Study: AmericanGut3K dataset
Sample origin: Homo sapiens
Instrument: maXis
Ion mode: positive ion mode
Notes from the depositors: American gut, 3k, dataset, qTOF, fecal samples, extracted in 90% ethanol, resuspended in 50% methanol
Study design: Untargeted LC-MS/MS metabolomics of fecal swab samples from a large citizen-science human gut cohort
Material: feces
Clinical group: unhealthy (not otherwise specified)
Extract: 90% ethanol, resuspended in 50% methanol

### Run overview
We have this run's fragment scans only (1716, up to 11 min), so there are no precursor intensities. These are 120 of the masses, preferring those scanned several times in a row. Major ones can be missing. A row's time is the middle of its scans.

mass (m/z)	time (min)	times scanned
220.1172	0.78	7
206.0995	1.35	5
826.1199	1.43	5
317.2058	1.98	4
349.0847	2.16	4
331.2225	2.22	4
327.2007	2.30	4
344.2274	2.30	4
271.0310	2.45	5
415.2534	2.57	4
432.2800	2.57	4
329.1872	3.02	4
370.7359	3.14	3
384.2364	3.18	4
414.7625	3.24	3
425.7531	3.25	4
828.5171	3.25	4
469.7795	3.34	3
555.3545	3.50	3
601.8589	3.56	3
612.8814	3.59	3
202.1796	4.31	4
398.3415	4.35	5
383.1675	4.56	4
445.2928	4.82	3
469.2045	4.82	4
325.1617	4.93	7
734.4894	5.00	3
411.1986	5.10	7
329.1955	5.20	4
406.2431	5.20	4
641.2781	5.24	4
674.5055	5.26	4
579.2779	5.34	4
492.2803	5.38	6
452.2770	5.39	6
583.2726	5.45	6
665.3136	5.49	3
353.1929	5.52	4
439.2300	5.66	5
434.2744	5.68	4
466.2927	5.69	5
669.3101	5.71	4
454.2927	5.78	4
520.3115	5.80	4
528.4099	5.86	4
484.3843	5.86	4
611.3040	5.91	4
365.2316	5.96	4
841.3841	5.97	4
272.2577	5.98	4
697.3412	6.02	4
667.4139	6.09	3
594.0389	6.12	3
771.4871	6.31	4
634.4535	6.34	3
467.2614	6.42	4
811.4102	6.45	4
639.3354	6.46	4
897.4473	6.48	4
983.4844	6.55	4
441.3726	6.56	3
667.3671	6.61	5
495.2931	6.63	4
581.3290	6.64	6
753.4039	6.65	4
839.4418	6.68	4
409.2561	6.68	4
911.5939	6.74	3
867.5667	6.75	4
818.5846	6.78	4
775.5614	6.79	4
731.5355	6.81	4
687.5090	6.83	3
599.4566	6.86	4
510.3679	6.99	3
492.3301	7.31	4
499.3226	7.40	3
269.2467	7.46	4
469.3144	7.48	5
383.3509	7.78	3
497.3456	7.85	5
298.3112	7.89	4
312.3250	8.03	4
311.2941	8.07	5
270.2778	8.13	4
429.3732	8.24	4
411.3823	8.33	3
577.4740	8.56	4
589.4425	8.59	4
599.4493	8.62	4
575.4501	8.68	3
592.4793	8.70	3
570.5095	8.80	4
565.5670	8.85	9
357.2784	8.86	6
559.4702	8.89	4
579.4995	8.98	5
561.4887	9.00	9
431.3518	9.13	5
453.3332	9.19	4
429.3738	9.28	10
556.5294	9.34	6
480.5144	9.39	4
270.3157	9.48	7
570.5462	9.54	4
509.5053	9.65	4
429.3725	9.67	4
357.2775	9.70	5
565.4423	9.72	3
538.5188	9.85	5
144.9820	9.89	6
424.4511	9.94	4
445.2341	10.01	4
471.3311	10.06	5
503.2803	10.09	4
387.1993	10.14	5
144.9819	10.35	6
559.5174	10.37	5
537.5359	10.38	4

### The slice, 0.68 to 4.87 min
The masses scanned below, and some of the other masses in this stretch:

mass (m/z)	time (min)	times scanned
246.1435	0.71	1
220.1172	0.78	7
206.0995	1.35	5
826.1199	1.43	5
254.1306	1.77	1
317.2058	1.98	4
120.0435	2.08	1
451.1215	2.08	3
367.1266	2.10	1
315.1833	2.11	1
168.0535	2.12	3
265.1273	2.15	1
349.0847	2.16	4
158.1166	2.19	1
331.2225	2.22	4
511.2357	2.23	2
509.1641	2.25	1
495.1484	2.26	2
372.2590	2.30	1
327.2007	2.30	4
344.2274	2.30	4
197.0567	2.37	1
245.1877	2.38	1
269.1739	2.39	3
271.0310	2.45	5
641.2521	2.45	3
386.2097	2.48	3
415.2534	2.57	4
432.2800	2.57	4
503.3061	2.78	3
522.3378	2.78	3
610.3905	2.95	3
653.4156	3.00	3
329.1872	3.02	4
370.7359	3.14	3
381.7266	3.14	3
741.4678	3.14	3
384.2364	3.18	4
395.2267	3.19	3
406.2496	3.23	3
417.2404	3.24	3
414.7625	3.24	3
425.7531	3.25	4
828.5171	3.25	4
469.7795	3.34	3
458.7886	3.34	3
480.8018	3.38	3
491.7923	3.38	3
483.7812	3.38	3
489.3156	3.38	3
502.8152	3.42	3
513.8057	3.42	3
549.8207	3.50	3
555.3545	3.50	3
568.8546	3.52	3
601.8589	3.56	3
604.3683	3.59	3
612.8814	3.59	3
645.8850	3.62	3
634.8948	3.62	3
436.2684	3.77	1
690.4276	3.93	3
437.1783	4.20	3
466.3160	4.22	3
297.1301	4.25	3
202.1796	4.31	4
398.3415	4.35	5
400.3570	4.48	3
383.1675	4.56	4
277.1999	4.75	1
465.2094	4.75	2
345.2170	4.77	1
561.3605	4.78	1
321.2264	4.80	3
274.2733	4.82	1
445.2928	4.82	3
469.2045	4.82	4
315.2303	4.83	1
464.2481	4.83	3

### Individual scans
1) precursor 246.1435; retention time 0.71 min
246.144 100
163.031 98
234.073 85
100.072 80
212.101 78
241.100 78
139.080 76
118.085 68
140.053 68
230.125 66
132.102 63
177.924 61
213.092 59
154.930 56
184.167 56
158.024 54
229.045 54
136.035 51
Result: Best ion formula, uncertain: C10H20N3O4+. This scan alone may not settle the call.

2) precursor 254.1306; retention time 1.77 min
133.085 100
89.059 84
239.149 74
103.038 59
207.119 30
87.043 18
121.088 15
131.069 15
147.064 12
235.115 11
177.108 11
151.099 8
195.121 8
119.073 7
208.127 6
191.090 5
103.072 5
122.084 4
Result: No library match. No confident formula.

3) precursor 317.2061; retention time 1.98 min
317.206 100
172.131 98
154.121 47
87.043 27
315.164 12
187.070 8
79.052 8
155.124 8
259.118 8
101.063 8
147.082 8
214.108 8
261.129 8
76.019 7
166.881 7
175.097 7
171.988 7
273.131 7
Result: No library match. No confident formula. Small ions: 87.043 C4H7O2+.

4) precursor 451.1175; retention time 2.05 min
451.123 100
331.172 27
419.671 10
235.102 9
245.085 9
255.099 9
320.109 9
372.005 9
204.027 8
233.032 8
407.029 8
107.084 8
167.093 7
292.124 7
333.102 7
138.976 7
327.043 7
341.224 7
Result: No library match. No confident formula.

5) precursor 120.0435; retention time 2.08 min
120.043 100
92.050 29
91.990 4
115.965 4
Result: Ion C7H6NO+, likely [M+H]+ of C7H5NO; structure open. This scan alone may not settle the call. Estimated probability 0.89.
Annotated peaks:
  92.050 C6H6N+ loss of CO
  120.043 precursor

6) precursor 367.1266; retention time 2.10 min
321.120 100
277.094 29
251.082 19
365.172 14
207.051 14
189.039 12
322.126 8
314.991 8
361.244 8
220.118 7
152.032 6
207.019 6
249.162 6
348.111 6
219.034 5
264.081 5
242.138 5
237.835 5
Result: Best ion formula, uncertain: C20H19N2O5+. This scan alone may not settle the call.

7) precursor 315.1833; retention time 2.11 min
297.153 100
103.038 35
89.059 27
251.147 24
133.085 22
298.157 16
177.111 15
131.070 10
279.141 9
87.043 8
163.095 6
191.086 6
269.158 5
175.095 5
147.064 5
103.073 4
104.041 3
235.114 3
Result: Probably not a sample metabolite as such: magnesium adduct ion, MgC15H31O3S+. Estimated probability 0.50.

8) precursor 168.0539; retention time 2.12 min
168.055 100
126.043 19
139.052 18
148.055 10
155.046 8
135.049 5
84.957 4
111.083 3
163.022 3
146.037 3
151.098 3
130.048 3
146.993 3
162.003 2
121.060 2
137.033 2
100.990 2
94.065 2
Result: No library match. No confident formula. Losses from the precursor: C2H2O to 126.043. Small ions: 94.065 C6H8N+.

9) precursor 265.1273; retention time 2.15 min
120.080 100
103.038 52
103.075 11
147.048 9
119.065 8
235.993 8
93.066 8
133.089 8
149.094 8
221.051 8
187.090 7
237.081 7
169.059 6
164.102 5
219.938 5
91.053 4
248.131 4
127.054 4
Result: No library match. No confident formula. Losses from the precursor: C6H10O5 to 103.075. Small ions: 103.038 C4H7O3+.

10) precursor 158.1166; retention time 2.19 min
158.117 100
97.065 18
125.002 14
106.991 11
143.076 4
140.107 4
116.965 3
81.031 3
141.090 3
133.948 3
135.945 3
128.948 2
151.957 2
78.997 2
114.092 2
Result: Best ion formula, uncertain: C8H16NO2+. This scan alone may not settle the call.

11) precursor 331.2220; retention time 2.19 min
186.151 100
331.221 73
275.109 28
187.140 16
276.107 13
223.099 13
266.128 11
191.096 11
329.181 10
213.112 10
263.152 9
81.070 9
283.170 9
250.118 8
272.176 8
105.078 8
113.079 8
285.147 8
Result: Best ion formula, uncertain: C16H31N2O5+. This scan alone may not settle the call.

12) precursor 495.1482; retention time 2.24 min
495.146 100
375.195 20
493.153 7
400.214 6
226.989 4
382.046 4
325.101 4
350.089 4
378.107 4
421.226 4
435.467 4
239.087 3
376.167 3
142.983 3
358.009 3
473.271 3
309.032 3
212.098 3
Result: Best ion formula, uncertain: C19H28KN4O9+. Another ion of the same compound would help confirm this.

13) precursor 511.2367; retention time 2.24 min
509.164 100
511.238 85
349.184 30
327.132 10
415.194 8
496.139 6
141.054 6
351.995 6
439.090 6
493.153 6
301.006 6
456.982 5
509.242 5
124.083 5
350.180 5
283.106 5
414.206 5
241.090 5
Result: Best ion formula, uncertain: C20H40NaO13+. Another ion of the same compound would help confirm this.

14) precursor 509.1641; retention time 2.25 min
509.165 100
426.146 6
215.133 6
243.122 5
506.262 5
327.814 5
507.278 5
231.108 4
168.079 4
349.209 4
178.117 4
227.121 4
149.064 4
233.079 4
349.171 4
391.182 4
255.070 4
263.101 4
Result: Best ion formula, uncertain: C22H30NaO12+. This scan alone may not settle the call.

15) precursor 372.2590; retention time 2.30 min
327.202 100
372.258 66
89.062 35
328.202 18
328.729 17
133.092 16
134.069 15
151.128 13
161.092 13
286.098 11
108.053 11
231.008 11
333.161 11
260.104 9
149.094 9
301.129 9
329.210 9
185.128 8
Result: Best ion formula, uncertain: C16H38NO8+. This spectrum alone may not be enough to confirm it.

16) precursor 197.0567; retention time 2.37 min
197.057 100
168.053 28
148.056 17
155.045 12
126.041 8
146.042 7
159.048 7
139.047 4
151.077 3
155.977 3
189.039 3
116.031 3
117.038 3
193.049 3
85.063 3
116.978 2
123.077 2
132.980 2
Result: Best ion formula, uncertain: C11H10NaO2+. Another ion of the same compound would help confirm this.

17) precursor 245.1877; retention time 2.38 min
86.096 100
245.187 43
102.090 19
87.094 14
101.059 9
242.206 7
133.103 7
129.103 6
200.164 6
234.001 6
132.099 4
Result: Likely H-Ile-Leu-OH, CCC(C)C(N)C(=O)NC(CC(C)C)C(=O)O or a close isomer (C12H24N2O3, [M+H]+). Estimated probability 0.76.
Annotated peaks:
  86.096 C5H12N+ loss of C7H13NO3
  101.059 C5H9O2+ loss of C7H16N2O
  102.090 C5H12NO+ loss of C7H13NO2
  129.103 C6H13N2O+ loss of C6H12O2
  200.164 C11H22NO2+ loss of CH3NO
  245.187 precursor

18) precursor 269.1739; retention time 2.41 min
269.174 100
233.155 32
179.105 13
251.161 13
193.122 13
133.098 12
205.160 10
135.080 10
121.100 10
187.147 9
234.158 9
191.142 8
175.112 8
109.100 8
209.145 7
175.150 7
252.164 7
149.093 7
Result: The ion is C15H25O4+.

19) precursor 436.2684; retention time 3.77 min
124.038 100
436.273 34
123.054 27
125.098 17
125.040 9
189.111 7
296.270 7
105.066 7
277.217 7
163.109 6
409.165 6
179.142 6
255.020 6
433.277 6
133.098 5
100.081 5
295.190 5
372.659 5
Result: Best ion formula, uncertain: C24H38NO6+. This spectrum alone may not be enough to confirm it. Estimated probability 0.65.
Annotated peaks:
  179.142 C12H19O+
  189.111 C9H17O4+
  277.217 C18H29O2+ loss of C6H9NO4
  295.190 C17H27O4+ loss of C7H11NO2
  436.273 precursor

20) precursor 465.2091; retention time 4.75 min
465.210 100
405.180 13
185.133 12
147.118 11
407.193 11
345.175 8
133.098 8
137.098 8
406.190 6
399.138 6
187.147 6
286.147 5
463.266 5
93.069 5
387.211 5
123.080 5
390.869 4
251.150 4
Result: Best ion formula, uncertain: C22H34NaO9+. This scan alone may not settle the call.

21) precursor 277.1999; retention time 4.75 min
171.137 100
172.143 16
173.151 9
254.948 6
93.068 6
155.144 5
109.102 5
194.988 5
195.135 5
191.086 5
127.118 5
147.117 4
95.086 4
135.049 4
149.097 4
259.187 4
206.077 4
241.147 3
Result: Best ion formula, uncertain: C14H29O5+. This scan alone may not settle the call. Estimated probability 0.76.
Annotated peaks:
  147.117 C11H15+
  171.137 C10H19O2+ loss of C4H10O3

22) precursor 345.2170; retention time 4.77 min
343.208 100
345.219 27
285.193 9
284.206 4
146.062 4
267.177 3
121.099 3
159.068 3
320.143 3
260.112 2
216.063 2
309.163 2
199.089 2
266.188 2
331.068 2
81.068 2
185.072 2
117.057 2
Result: Best ion formula, uncertain: C20H29N2O3+. This scan alone may not settle the call. Much of the strong signal is not assigned to this ion.

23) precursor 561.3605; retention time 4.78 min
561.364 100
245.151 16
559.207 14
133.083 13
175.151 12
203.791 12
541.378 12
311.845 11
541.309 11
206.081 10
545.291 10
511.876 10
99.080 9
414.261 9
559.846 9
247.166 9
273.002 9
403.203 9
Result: Best ion formula, uncertain: C27H54NaO10+. Another ion of the same compound would help confirm this.

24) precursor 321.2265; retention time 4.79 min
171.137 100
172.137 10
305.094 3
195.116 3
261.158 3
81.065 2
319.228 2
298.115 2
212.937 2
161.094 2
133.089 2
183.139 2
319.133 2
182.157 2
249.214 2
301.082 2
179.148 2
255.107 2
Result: Likely 2-[2-[2-(2-hydroxyethoxy)ethoxy]ethoxy]ethyl octanoate, CCCCCCCC(=O)OCCOCCOCCOCCO (C16H32O6, [M+H]+). This scan alone may not settle the call. Estimated probability 0.74.
Annotated peaks:
  171.137 C10H19O2+ (piece *CCOC(=O)CCCCCCC)
Ranked candidates for C16H32O6 [M+H]+:
  2-[2-[2-(2-hydroxyethoxy)ethoxy]ethoxy]ethyl octanoate, CCCCCCCC(=O)OCCOCCOCCOCCO 74%
  other 26%

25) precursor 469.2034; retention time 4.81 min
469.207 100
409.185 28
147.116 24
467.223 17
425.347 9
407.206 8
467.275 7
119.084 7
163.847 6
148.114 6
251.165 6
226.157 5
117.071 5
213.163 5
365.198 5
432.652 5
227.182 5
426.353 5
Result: Best ion formula, uncertain: C21H34NaO10+. This scan alone may not settle the call.

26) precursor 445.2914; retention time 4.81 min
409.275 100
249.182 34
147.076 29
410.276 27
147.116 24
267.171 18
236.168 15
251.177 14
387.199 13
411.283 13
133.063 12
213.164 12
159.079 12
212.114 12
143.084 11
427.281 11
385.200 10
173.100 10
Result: Best ion formula, uncertain: C27H41O5+. This scan alone may not settle the call. Much of the strong signal is not assigned to this ion.

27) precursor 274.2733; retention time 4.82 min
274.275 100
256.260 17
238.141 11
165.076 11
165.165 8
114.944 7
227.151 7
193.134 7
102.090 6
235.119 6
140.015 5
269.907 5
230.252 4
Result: Best ion formula, uncertain: C16H36NO2+.

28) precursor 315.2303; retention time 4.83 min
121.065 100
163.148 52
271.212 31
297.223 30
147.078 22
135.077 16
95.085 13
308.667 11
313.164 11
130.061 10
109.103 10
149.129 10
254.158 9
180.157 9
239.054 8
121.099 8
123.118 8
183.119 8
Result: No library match. No confident formula. Small ions: 163.148 C12H19+, 123.118 C9H15+, 121.065 C8H9O+, 95.085 C7H11+.

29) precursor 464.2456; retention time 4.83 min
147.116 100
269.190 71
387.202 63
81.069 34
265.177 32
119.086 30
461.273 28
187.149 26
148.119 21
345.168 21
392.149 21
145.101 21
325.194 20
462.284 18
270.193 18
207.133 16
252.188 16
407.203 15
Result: Best ion formula, uncertain: C21H38NO10+. This scan alone may not settle the call. Estimated probability 0.51.
Annotated peaks:
  81.069 C6H9+
  119.086 C9H11+
  145.101 C11H13+
  147.116 C11H15+
  252.188 C19H24+•
  269.190 C19H25O+
  345.168 C20H25O5+
  387.202 C19H31O8+ loss of C2H7NO2

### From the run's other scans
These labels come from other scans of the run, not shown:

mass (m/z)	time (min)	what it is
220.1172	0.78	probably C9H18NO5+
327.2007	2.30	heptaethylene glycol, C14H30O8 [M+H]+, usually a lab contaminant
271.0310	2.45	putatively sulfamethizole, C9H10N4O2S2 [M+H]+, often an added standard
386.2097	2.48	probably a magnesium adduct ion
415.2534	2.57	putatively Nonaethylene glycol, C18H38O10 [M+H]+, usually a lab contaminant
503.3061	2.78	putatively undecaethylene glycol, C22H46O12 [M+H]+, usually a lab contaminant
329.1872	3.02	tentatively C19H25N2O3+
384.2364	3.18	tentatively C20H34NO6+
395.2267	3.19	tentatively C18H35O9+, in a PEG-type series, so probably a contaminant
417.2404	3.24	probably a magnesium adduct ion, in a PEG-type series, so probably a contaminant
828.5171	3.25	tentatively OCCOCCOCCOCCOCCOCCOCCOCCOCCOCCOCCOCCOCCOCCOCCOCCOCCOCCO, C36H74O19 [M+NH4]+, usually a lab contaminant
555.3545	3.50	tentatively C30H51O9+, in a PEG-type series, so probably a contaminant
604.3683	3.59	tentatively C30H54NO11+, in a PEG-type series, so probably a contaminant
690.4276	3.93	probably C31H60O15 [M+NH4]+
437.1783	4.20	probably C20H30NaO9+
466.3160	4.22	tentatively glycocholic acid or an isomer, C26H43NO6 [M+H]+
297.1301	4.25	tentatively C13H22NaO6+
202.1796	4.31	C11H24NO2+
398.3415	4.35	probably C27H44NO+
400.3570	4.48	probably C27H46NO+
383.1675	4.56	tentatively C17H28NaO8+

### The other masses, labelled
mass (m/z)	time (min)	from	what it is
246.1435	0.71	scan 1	tentatively C10H20N3O4+
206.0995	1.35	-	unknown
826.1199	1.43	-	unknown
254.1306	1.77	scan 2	unknown
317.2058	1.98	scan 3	unknown
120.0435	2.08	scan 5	probably C7H5NO [M+H]+
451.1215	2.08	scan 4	unknown
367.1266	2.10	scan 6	tentatively C20H19N2O5+
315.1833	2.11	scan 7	probably a magnesium adduct ion
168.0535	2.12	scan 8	unknown
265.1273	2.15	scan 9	unknown
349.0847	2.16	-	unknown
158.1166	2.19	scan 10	tentatively C8H16NO2+
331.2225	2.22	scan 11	tentatively C16H31N2O5+
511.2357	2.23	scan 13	tentatively C20H40NaO13+
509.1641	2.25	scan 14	tentatively C22H30NaO12+
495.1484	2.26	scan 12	tentatively C19H28KN4O9+
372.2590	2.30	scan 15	tentatively C16H38NO8+
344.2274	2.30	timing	probably [M+NH4]+ of the molecule that gives 327.2007 (heptaethylene glycol), usually a lab contaminant
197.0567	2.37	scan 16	tentatively C11H10NaO2+, in a PEG-type series, so probably a contaminant
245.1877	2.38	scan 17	likely H-Ile-Leu-OH or an isomer, C12H24N2O3 [M+H]+
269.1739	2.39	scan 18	probably C15H25O4+
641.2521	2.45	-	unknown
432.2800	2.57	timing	probably [M+NH4]+ of the molecule that gives 415.2534 (putatively Nonaethylene glycol), usually a lab contaminant
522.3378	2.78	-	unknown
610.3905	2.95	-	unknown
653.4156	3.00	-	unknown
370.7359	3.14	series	probably an ethoxylated polymer, in a series 44.026 Da apart in neutral mass
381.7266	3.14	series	probably an ethoxylated polymer, in a series 44.026 Da apart in neutral mass
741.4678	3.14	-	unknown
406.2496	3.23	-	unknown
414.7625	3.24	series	probably an ethoxylated polymer, in a series 44.026 Da apart in neutral mass
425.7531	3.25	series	probably an ethoxylated polymer, in a series 44.026 Da apart in neutral mass
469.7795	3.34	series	probably an ethoxylated polymer, in a series 44.026 Da apart in neutral mass
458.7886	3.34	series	probably an ethoxylated polymer, in a series 44.026 Da apart in neutral mass
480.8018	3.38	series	probably an ethoxylated polymer, in a series 44.026 Da apart in neutral mass
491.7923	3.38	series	probably an ethoxylated polymer, in a series 44.026 Da apart in neutral mass
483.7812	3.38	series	probably an ethoxylated polymer, in a series 44.026 Da apart in neutral mass
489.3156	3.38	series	probably an ethoxylated polymer, in a series 44.026 Da apart in neutral mass
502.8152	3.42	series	probably an ethoxylated polymer, in a series 44.026 Da apart in neutral mass
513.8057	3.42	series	probably an ethoxylated polymer, in a series 44.026 Da apart in neutral mass
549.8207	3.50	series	probably an ethoxylated polymer, in a series 44.026 Da apart in neutral mass
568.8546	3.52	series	probably an ethoxylated polymer, in a series 44.026 Da apart in neutral mass
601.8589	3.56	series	probably an ethoxylated polymer, in a series 44.026 Da apart in neutral mass
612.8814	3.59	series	probably an ethoxylated polymer, in a series 44.026 Da apart in neutral mass
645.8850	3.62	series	probably an ethoxylated polymer, in a series 44.026 Da apart in neutral mass
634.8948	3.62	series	probably an ethoxylated polymer, in a series 44.026 Da apart in neutral mass
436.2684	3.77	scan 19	tentatively C24H38NO6+
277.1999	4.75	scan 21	tentatively C14H29O5+
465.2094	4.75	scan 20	tentatively C22H34NaO9+
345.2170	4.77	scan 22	tentatively C20H29N2O3+ (the spectrum may be mixed)
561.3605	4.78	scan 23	tentatively C27H54NaO10+
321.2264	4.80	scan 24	likely 2-[2-[2-(2-hydroxyethoxy)ethoxy]ethoxy]ethyl octanoate, C16H32O6 [M+H]+, usually a lab contaminant
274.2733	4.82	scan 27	tentatively C16H36NO2+
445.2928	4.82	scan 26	tentatively C27H41O5+ (the spectrum may be mixed)
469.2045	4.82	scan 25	tentatively C21H34NaO10+
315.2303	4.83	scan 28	unknown
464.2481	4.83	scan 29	tentatively C21H38NO10+

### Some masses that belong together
- At 2.30 min, 2 masses probably come from one molecule, heptaethylene glycol (C14H30O8), usually a lab contaminant: 327.2007 [M+H]+ and 344.2274 [M+NH4]+.
- At 2.57 min, 2 masses probably come from one molecule, putatively Nonaethylene glycol (C18H38O10), usually a lab contaminant: 415.2534 [M+H]+ and 432.2800 [M+NH4]+.